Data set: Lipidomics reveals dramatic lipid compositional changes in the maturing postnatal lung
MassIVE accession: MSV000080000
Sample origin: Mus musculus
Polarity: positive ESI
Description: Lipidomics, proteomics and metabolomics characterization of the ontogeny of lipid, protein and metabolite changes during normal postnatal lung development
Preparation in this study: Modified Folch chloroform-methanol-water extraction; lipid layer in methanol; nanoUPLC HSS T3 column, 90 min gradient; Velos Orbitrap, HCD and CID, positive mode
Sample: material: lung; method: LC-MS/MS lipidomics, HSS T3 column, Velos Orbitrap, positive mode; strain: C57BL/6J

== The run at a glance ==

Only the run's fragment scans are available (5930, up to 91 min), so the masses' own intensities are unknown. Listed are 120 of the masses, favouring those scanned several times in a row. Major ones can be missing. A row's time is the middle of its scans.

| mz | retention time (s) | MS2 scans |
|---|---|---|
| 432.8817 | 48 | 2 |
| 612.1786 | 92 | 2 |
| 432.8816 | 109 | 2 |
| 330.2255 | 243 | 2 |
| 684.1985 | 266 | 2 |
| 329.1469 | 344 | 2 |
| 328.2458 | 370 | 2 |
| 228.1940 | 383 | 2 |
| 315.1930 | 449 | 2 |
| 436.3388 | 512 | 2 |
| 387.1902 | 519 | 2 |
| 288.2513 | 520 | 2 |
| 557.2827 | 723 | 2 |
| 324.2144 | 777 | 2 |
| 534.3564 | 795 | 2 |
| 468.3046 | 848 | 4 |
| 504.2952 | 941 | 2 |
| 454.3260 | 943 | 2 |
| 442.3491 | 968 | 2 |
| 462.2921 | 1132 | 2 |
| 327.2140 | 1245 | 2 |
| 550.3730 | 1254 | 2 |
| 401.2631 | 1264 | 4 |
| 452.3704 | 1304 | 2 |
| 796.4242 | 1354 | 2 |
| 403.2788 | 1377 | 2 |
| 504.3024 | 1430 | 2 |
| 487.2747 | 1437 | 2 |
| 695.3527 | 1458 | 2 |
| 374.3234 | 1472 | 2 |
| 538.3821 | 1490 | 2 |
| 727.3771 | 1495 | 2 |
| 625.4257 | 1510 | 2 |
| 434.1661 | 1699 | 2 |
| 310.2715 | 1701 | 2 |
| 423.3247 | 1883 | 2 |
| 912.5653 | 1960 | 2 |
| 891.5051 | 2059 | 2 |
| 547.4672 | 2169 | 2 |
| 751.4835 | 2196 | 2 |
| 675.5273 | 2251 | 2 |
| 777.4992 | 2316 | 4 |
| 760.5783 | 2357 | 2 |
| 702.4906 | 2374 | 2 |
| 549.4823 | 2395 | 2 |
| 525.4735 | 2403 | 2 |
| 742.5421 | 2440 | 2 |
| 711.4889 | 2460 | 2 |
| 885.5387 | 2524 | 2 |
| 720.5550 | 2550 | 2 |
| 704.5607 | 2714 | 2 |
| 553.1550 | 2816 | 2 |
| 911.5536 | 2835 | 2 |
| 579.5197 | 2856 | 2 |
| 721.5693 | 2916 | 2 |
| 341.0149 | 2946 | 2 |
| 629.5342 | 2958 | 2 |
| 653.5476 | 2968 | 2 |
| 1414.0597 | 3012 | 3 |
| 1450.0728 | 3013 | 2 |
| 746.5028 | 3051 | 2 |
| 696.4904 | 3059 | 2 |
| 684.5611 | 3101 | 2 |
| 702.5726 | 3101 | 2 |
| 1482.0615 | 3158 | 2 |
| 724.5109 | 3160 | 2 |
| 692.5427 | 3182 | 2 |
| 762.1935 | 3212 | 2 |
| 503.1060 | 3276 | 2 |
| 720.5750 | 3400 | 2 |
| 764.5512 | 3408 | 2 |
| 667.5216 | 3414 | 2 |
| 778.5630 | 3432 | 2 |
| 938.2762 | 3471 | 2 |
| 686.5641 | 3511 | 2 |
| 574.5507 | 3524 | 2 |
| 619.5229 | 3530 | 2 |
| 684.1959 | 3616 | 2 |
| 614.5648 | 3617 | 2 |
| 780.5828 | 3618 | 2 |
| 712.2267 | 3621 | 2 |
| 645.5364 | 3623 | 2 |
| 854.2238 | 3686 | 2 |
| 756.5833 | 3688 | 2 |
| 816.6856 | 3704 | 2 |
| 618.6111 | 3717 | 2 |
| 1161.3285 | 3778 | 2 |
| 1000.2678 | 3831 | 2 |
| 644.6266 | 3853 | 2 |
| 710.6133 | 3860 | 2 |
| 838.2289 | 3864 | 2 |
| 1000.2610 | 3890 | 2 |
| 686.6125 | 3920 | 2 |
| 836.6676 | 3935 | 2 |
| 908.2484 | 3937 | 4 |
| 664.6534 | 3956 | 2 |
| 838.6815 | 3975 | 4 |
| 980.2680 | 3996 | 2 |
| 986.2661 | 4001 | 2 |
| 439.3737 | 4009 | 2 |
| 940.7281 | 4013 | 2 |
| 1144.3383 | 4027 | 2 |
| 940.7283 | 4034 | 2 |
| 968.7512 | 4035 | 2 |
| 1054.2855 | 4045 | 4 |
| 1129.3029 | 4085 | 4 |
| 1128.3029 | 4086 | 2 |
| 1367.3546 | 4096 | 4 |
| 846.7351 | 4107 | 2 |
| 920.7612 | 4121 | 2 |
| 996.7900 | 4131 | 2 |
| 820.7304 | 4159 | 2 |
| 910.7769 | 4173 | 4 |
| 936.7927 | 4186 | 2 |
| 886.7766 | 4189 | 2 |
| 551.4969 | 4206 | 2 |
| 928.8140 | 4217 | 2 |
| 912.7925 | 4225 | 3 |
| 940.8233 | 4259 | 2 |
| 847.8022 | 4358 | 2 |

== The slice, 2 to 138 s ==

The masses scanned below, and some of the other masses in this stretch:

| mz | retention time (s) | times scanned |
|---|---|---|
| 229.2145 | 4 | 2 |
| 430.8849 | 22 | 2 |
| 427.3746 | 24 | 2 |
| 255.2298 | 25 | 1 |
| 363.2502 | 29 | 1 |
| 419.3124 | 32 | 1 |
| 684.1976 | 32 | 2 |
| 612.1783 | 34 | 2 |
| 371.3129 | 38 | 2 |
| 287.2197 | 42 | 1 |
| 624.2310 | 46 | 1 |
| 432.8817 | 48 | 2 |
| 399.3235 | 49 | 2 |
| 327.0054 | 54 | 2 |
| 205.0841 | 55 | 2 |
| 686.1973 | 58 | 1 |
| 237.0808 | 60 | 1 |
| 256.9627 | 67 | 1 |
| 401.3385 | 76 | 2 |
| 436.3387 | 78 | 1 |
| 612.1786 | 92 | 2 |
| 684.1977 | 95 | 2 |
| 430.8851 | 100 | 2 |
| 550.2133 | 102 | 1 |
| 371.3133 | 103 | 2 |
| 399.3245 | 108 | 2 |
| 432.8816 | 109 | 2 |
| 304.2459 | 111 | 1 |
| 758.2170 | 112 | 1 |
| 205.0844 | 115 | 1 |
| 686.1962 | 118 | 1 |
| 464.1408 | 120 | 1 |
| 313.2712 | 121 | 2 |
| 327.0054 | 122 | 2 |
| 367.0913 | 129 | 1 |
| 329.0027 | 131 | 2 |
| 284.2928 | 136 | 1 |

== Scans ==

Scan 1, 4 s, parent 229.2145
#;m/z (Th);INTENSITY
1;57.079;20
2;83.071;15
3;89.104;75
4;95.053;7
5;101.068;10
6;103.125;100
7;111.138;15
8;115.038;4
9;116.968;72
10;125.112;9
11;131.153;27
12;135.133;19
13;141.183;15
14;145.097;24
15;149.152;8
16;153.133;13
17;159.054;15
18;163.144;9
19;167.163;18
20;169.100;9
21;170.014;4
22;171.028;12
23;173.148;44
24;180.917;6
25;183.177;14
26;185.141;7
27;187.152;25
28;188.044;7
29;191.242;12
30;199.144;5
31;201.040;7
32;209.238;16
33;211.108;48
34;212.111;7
Composition C14H29O2+; not identified further. A better scan would help confirm this. Much of the strong signal is not assigned to this ion.

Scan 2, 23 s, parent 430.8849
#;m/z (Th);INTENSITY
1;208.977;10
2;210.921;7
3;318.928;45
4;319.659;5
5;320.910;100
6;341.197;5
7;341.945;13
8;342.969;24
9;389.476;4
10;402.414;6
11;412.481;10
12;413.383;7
Reads as inorganic or metal-containing ion. A better scan would help confirm this.

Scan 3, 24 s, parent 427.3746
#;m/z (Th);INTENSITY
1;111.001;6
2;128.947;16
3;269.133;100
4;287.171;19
Composition C26H51O4+; not identified further. A better scan would help confirm this. Much of the strong signal is not assigned to this ion.

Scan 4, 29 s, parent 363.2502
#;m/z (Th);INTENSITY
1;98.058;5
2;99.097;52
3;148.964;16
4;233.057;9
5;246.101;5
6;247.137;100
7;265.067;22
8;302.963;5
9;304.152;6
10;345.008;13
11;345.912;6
Best ion formula, uncertain: C22H35O4+. Much of the strong signal is not assigned to this ion.

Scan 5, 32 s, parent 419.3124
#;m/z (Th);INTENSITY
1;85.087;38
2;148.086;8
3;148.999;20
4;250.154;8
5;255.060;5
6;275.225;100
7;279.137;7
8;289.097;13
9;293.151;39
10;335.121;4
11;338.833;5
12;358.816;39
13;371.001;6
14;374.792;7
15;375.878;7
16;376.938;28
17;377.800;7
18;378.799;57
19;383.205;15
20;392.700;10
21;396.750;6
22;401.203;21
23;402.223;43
Best ion formula, uncertain: C26H43O4+. A better scan would help confirm this. Much of the strong signal is not assigned to this ion.

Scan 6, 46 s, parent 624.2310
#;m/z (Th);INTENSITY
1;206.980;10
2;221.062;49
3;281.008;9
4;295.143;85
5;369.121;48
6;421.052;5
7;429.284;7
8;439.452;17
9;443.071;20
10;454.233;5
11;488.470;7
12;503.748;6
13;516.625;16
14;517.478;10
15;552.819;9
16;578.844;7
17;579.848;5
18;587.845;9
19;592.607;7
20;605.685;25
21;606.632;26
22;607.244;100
Reads as siloxane background ion. A better scan would help confirm this.

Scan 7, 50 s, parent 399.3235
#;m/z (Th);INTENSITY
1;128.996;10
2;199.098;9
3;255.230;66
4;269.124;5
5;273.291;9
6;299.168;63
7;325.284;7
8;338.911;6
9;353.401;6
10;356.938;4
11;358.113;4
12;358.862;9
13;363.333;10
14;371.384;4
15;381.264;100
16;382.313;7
Best ion formula, uncertain: C27H43O2+. A better scan would help confirm this. Much of the strong signal is not assigned to this ion.

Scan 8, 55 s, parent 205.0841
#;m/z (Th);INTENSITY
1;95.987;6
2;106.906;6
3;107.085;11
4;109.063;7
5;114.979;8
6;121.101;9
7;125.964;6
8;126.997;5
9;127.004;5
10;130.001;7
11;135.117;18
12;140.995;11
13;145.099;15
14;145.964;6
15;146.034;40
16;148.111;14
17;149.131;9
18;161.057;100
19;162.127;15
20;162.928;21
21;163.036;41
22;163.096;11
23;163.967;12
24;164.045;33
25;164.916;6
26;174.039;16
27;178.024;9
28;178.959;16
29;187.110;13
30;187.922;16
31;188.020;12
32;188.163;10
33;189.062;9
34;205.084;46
By mass alone: 121.101 C9H13+, 107.085 C8H11+.

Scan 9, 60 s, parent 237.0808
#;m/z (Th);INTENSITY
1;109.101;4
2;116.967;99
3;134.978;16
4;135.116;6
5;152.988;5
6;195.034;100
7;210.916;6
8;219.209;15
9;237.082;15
Reads as inorganic or metal-containing ion.

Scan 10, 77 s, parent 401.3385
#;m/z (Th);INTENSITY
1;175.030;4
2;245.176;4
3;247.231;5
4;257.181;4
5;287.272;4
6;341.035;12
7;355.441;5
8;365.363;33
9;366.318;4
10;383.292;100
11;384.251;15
Composition C27H45O2+; not identified further. A better scan would help confirm this. Much of the strong signal is not assigned to this ion.

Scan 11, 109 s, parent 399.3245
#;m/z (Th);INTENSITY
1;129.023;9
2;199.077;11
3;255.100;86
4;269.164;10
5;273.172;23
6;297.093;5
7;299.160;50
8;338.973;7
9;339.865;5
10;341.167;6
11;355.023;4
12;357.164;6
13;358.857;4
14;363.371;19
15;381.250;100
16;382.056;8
Best ion formula, uncertain: C27H43O2+. A better scan would help confirm this. Much of the strong signal is not assigned to this ion.

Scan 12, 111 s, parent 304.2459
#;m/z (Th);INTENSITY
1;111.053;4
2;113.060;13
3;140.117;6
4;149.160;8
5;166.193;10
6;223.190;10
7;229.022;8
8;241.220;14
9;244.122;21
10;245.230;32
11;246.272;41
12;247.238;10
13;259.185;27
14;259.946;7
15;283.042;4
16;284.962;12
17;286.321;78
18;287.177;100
By mass alone: 140.117 C7H14N3+.

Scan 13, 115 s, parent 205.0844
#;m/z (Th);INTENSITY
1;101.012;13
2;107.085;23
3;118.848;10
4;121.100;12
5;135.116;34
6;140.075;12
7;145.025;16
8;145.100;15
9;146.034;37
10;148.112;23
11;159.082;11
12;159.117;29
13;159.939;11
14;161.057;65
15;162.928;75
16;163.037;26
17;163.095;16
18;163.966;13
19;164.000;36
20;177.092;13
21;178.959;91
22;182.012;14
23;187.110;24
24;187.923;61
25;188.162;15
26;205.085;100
Best ion formula, uncertain: C12H13O3+. This spectrum alone may not be enough to confirm it.

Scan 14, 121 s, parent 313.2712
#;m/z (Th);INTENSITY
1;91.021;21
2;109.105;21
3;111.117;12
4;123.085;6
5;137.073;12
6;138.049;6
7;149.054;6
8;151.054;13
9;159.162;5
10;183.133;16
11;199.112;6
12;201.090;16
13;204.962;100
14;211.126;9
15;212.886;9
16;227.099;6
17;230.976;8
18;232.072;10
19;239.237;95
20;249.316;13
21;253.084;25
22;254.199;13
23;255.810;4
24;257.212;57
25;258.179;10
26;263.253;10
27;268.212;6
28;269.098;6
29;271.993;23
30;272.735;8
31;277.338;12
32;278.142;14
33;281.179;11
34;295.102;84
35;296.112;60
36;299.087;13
Best ion formula, uncertain: C19H37O3+. Much of the strong signal is not assigned to this ion.

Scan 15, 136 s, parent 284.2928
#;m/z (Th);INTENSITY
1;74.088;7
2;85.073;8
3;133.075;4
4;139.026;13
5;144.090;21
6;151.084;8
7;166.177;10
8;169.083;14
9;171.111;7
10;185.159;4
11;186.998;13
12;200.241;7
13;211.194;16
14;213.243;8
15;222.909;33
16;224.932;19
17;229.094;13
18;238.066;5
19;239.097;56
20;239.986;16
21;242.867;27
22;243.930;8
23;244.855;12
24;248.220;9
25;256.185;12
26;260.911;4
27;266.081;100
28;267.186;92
Best ion formula, uncertain: C18H38NO+. Much of the strong signal is not assigned to this ion.

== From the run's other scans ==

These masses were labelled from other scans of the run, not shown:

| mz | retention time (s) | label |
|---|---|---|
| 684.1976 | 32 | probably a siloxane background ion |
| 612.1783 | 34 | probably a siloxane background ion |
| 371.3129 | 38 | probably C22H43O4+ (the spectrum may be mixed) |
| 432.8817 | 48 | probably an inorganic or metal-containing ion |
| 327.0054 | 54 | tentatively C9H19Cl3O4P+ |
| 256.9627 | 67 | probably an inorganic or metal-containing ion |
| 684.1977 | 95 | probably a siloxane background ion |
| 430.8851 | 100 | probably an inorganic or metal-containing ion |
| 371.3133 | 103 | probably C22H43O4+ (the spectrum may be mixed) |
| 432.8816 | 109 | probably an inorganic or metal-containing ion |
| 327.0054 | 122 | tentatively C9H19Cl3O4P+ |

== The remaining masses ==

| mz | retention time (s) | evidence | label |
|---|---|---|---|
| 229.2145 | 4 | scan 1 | probably C14H29O2+ (the spectrum may be mixed) |
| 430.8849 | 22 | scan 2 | probably an inorganic or metal-containing ion |
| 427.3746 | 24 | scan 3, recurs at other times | probably C26H51O4+ (the spectrum may be mixed) (perhaps background, or a peak's tail) |
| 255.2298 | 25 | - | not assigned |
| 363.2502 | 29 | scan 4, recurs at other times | tentatively C22H35O4+ (the spectrum may be mixed) (perhaps background, or a peak's tail) |
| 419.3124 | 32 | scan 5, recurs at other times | tentatively C26H43O4+ (the spectrum may be mixed) (perhaps background, or a peak's tail) |
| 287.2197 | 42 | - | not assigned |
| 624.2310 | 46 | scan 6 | probably a siloxane background ion |
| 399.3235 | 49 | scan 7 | tentatively C27H43O2+ (the spectrum may be mixed) |
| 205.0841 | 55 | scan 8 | not assigned |
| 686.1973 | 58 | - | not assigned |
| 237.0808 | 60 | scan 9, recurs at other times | probably an inorganic or metal-containing ion (perhaps background, or a peak's tail) |
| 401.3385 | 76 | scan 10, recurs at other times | probably C27H45O2+ (the spectrum may be mixed) (perhaps background, or a peak's tail) |
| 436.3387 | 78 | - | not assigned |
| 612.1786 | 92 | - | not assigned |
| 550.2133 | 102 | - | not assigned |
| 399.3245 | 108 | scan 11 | tentatively C27H43O2+ (the spectrum may be mixed) |
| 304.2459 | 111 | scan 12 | not assigned |
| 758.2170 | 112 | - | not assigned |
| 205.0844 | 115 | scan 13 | tentatively C12H13O3+ |
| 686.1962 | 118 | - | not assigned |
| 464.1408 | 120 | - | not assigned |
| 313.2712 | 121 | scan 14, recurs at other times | tentatively C19H37O3+ (the spectrum may be mixed) (perhaps background, or a peak's tail) |
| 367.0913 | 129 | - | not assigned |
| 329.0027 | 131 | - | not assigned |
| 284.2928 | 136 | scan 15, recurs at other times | tentatively C18H38NO+ (the spectrum may be mixed) (perhaps background, or a peak's tail) |